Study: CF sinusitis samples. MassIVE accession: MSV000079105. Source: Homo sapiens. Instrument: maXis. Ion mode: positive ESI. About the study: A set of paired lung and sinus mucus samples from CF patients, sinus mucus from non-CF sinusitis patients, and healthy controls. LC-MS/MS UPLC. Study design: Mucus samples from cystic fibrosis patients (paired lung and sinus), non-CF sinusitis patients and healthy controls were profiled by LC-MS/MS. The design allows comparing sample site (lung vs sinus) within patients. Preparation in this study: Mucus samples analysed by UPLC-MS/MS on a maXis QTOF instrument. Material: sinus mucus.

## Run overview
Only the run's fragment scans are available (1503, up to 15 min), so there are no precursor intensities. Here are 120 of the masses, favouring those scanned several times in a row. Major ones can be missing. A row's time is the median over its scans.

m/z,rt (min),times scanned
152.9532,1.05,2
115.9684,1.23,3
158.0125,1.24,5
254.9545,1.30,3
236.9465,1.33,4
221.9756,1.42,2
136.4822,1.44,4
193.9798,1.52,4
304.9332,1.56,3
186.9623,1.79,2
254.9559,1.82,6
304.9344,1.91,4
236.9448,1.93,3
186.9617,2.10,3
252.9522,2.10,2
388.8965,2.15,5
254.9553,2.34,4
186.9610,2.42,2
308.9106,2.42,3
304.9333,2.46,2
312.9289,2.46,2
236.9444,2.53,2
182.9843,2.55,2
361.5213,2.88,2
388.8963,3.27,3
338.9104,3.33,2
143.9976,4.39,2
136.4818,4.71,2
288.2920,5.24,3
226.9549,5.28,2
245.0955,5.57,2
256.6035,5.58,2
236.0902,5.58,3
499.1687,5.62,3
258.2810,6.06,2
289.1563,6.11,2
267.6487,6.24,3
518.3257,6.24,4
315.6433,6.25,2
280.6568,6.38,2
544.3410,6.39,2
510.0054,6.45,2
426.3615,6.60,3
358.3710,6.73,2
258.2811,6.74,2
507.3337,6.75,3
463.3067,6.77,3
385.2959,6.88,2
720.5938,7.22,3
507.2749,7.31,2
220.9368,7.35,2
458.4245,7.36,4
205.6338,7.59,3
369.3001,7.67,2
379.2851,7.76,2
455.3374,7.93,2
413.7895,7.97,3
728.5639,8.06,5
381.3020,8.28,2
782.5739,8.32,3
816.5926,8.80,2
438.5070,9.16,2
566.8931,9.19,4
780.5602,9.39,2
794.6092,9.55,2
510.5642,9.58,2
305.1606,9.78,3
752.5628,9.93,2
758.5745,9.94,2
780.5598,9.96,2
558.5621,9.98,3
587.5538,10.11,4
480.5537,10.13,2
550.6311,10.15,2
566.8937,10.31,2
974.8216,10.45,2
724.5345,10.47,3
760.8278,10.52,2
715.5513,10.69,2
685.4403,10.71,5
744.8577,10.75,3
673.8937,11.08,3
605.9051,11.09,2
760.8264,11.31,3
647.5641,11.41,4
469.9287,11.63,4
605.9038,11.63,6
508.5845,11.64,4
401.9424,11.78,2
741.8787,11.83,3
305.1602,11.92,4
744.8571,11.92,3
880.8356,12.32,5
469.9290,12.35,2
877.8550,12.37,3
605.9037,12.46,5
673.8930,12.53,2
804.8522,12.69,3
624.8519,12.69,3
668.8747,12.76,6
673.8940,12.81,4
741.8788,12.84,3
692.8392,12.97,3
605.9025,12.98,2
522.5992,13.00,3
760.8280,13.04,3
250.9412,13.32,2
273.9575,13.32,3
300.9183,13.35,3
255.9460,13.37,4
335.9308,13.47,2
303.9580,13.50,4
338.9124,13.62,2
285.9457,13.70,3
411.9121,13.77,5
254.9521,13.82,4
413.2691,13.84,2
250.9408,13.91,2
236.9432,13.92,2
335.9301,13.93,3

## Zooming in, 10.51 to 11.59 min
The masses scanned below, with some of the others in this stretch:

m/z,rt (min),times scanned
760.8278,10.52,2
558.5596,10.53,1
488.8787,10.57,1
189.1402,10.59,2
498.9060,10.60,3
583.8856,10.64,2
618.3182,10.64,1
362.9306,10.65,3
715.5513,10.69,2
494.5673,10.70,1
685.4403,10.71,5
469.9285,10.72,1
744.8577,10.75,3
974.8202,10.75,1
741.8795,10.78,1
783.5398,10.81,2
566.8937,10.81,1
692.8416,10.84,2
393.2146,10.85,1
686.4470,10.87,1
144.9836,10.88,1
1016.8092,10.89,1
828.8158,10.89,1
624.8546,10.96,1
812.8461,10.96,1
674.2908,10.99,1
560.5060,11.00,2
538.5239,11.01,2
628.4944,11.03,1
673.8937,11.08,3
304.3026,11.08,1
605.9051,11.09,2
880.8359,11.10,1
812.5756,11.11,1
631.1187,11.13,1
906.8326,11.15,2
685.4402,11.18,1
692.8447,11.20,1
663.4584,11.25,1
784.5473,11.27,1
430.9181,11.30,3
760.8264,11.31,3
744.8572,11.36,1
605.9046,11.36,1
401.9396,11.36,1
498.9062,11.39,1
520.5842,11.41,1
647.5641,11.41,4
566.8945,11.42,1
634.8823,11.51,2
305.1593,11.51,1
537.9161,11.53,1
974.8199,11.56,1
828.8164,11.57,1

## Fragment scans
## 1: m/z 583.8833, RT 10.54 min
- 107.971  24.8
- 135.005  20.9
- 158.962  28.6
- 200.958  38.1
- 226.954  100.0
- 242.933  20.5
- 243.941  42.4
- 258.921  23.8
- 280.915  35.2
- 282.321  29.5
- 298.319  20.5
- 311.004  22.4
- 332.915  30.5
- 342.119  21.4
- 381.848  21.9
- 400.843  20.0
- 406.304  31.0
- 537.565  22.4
Reads as inorganic or metal-containing ion. Estimated probability 0.65.

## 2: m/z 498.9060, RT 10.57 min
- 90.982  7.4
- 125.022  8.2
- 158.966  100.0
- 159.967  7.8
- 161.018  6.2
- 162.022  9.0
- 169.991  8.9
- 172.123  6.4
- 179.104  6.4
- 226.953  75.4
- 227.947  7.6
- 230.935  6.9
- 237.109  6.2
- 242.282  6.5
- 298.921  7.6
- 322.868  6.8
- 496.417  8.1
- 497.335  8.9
Reads as inorganic or metal-containing ion. This scan alone may not settle the call. Estimated probability 0.78.

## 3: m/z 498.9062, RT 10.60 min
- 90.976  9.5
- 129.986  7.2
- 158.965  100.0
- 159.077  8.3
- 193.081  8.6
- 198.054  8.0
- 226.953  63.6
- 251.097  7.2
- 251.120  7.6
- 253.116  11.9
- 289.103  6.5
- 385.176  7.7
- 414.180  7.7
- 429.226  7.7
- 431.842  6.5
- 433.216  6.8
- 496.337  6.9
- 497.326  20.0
Reads as inorganic or metal-containing ion. This scan alone may not settle the call. Estimated probability 0.76.

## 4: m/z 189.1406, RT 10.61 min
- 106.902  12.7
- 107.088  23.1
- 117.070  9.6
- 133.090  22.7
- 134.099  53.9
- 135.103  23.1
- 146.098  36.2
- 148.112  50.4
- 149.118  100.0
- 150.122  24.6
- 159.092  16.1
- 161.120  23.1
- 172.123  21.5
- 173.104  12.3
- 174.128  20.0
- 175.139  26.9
The ion is C12H17N2+. This scan alone may not settle the call. Some main peaks are unassigned, so the spectrum may be mixed.

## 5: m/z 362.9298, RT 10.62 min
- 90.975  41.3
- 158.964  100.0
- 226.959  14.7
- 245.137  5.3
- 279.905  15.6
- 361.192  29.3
Reads as salt cluster ion. Estimated probability 0.80.

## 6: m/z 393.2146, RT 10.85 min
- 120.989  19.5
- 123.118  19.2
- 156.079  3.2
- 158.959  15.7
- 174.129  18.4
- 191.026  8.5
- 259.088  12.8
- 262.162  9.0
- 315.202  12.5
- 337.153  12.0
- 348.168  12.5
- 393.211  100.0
Unknown.

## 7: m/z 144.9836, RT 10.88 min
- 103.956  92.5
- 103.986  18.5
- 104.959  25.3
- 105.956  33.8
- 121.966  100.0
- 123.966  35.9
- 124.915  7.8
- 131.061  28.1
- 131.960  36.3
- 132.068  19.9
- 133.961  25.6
Reads as inorganic or metal-containing ion. Estimated probability 0.80.

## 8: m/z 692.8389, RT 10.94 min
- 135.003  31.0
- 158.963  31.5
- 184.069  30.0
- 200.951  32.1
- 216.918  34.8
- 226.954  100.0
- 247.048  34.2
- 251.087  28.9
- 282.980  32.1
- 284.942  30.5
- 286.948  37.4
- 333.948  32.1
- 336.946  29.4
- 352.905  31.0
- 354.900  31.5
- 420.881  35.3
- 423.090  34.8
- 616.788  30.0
Reads as inorganic or metal-containing ion. Estimated probability 0.65.

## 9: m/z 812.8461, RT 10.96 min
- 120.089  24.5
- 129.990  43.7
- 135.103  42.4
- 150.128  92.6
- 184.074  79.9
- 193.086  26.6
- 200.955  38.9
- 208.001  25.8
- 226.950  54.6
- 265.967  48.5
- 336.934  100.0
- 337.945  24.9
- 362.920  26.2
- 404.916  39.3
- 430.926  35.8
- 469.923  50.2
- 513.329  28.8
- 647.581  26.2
Not annotated.

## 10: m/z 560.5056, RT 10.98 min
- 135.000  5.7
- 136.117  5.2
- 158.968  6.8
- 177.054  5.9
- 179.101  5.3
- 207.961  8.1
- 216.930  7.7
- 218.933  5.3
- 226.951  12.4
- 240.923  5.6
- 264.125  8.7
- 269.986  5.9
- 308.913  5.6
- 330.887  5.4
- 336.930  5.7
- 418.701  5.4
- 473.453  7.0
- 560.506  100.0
The ion is C34H67NNaO3+. This ion alone may not settle the call.

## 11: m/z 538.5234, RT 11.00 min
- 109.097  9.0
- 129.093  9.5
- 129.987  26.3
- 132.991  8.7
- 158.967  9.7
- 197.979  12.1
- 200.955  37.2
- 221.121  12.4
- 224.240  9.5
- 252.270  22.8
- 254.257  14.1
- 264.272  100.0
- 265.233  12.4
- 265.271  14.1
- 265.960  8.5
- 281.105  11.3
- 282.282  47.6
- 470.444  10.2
Level 3: Cer 18:1;O2/16:0 | C34H67NO3 | [M+H]+. Double-bond positions are not determined.
Assigned peaks: 282.282 = C18H36NO+; 252.270 = C17H34N+; 224.240 = C15H30N+

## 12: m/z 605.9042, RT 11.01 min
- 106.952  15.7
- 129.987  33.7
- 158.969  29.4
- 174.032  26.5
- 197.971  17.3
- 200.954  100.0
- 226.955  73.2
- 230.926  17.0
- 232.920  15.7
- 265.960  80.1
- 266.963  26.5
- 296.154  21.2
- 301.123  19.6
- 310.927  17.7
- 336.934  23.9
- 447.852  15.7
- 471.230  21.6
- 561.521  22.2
Reads as inorganic or metal-containing ion. Estimated probability 0.65.

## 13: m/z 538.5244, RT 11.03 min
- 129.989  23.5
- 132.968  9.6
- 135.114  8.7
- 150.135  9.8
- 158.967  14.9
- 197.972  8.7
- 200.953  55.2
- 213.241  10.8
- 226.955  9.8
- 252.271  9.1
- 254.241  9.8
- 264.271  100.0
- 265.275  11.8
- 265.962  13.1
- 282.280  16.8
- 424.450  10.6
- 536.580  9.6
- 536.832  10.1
Lipid: Cer 18:1;O2/16:0 (C34H67NO3, [M+H]+).
Assigned peaks: 282.280 = C18H36NO+; 264.271 = C18H34N+

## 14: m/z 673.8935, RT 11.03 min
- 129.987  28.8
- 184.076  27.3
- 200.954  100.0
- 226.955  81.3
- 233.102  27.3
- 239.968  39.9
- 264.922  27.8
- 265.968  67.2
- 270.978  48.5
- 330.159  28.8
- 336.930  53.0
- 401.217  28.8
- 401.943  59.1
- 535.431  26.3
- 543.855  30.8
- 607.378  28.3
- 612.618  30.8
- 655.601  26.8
Reads as inorganic or metal-containing ion. Estimated probability 0.65.

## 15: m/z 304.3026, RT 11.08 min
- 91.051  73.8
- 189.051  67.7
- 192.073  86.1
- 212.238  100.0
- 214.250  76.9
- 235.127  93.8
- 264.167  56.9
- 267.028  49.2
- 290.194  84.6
The ion is C21H38N+. Some main peaks are unassigned, so the spectrum may be mixed.

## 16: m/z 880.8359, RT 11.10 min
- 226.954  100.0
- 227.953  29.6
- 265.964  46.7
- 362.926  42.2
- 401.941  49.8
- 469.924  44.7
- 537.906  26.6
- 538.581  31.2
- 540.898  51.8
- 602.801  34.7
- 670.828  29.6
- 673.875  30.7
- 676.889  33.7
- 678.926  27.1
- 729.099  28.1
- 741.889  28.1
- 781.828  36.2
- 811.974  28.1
Tentative composition C55H110NO6+. This scan alone may not settle the call. Some main peaks are unassigned, so the spectrum may be mixed.

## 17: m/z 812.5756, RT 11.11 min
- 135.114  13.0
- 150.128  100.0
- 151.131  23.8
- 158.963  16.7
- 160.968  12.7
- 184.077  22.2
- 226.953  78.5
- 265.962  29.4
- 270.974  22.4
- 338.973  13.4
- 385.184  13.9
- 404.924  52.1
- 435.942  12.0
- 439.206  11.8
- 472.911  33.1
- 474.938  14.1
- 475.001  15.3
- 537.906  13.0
Unknown.

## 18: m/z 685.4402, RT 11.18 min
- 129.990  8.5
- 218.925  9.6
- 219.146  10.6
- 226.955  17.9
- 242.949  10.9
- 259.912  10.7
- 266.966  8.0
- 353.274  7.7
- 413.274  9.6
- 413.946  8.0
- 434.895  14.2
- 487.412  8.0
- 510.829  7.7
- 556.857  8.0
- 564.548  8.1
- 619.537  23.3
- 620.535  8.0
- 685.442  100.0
The ion is C42H63NaO4P+. This ion alone may not settle the call.

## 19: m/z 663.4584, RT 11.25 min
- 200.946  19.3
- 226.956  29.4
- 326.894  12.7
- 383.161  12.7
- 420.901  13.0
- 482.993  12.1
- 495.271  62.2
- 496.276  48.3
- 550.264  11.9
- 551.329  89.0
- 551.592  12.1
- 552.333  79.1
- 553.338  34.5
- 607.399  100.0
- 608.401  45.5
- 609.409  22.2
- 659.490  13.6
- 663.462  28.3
The ion is C42H64O4P+. Some main peaks are unassigned, so the spectrum may be mixed.

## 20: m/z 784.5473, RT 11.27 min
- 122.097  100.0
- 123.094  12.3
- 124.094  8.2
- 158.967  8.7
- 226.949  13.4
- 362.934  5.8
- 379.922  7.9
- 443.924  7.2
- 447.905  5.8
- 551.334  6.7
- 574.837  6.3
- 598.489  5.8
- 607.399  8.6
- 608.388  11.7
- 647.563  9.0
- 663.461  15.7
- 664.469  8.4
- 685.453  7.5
Unknown.

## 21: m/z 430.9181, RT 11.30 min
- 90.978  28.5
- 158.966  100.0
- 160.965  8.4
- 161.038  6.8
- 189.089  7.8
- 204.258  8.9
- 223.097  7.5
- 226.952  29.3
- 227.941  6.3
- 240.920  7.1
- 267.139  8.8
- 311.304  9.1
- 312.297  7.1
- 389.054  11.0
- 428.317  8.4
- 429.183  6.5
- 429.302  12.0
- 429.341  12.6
Reads as inorganic or metal-containing ion. This scan alone may not settle the call. Estimated probability 0.78.

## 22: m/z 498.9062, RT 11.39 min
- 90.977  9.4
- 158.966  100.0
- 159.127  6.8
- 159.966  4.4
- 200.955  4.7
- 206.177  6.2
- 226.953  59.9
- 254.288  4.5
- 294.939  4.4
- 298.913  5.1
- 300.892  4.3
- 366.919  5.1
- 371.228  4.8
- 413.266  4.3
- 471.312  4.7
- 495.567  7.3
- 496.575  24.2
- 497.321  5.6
Reads as inorganic or metal-containing ion. This scan alone may not settle the call. Estimated probability 0.77.

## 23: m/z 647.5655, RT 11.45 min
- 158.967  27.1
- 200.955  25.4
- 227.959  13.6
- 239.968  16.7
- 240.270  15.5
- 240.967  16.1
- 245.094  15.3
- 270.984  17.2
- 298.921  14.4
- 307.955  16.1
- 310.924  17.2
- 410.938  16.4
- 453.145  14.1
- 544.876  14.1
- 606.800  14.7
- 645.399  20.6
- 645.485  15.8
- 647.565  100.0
Reads as inorganic or metal-containing ion. Estimated probability 0.65.

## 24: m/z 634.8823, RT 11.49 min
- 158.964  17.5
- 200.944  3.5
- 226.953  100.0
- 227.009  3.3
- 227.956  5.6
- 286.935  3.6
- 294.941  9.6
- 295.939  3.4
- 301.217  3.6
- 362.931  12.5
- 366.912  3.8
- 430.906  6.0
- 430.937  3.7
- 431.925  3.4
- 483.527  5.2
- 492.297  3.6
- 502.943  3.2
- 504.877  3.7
Reads as inorganic or metal-containing ion. Estimated probability 0.80.

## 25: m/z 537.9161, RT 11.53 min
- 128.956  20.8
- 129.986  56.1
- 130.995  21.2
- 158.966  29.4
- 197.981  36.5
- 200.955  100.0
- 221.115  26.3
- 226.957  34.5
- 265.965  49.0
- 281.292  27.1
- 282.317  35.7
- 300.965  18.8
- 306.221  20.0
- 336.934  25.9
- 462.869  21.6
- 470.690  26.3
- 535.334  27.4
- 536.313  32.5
Reads as inorganic or metal-containing ion. Estimated probability 0.65.

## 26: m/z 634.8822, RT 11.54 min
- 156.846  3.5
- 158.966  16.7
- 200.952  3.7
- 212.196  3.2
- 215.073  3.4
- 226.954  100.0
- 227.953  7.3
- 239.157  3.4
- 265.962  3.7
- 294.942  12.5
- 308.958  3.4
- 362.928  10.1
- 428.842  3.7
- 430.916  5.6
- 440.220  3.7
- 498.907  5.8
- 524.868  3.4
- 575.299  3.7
Reads as inorganic or metal-containing ion. Estimated probability 0.80.

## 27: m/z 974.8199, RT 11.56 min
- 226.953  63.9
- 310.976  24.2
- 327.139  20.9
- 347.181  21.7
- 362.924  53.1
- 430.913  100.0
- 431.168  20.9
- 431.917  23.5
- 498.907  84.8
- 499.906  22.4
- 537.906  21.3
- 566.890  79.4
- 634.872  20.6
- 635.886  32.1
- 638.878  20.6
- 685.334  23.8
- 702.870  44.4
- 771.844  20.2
Tentative composition C63H108NO6+. This scan alone may not settle the call. Some main peaks are unassigned, so the spectrum may be mixed.

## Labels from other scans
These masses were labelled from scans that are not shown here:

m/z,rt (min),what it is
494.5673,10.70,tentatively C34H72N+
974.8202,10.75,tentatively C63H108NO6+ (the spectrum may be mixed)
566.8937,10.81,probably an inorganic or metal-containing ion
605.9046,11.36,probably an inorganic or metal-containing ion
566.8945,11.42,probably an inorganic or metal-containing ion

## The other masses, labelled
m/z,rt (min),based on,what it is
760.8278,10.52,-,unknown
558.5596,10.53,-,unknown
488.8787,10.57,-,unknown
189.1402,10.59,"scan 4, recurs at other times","probably C12H17N2+ (the spectrum may be mixed) (perhaps background, or a peak's tail)"
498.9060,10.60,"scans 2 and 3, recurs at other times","probably an inorganic or metal-containing ion (perhaps background, or a peak's tail)"
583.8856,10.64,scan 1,probably an inorganic or metal-containing ion
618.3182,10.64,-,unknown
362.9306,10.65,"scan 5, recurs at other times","probably a salt cluster ion (perhaps background, or a peak's tail)"
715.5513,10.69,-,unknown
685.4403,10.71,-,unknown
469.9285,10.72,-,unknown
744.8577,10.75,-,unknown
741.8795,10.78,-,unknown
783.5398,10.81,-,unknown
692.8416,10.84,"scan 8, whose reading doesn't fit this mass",unknown
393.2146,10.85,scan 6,unknown
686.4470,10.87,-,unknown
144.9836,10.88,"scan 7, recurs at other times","probably an inorganic or metal-containing ion (perhaps background, or a peak's tail)"
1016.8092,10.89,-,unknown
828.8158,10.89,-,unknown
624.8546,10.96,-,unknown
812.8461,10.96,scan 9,unknown
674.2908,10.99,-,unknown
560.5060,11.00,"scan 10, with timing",probably [M+Na]+ of the molecule that gives 538.5239 (Cer 18:1;O2/16:0)
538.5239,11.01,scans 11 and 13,"Cer 18:1;O2/16:0, C34H67NO3 [M+H]+"
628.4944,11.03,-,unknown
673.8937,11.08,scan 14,probably an inorganic or metal-containing ion
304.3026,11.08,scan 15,probably C21H38N+ (the spectrum may be mixed)
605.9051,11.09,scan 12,probably an inorganic or metal-containing ion
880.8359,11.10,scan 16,tentatively C55H110NO6+ (the spectrum may be mixed)
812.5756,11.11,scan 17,unknown
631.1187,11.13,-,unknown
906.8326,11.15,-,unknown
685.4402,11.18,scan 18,probably C42H63NaO4P+
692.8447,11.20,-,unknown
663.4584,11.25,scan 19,probably C42H64O4P+ (the spectrum may be mixed)
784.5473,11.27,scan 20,unknown
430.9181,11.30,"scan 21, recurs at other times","probably an inorganic or metal-containing ion (perhaps background, or a peak's tail)"
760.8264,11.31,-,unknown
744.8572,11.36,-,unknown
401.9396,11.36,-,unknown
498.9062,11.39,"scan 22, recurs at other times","probably an inorganic or metal-containing ion (perhaps background, or a peak's tail)"
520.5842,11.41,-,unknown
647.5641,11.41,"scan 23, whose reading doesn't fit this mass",unknown
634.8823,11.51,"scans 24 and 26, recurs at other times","probably an inorganic or metal-containing ion (perhaps background, or a peak's tail)"
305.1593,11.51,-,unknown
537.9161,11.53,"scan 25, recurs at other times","probably an inorganic or metal-containing ion (perhaps background, or a peak's tail)"
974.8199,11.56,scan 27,tentatively C63H108NO6+ (the spectrum may be mixed)
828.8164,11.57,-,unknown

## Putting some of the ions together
- At 11.01 min, 2 masses probably come from one molecule, Cer 18:1;O2/16:0 (C34H67NO3): 538.5239 [M+H]+ and 560.5060 [M+Na]+.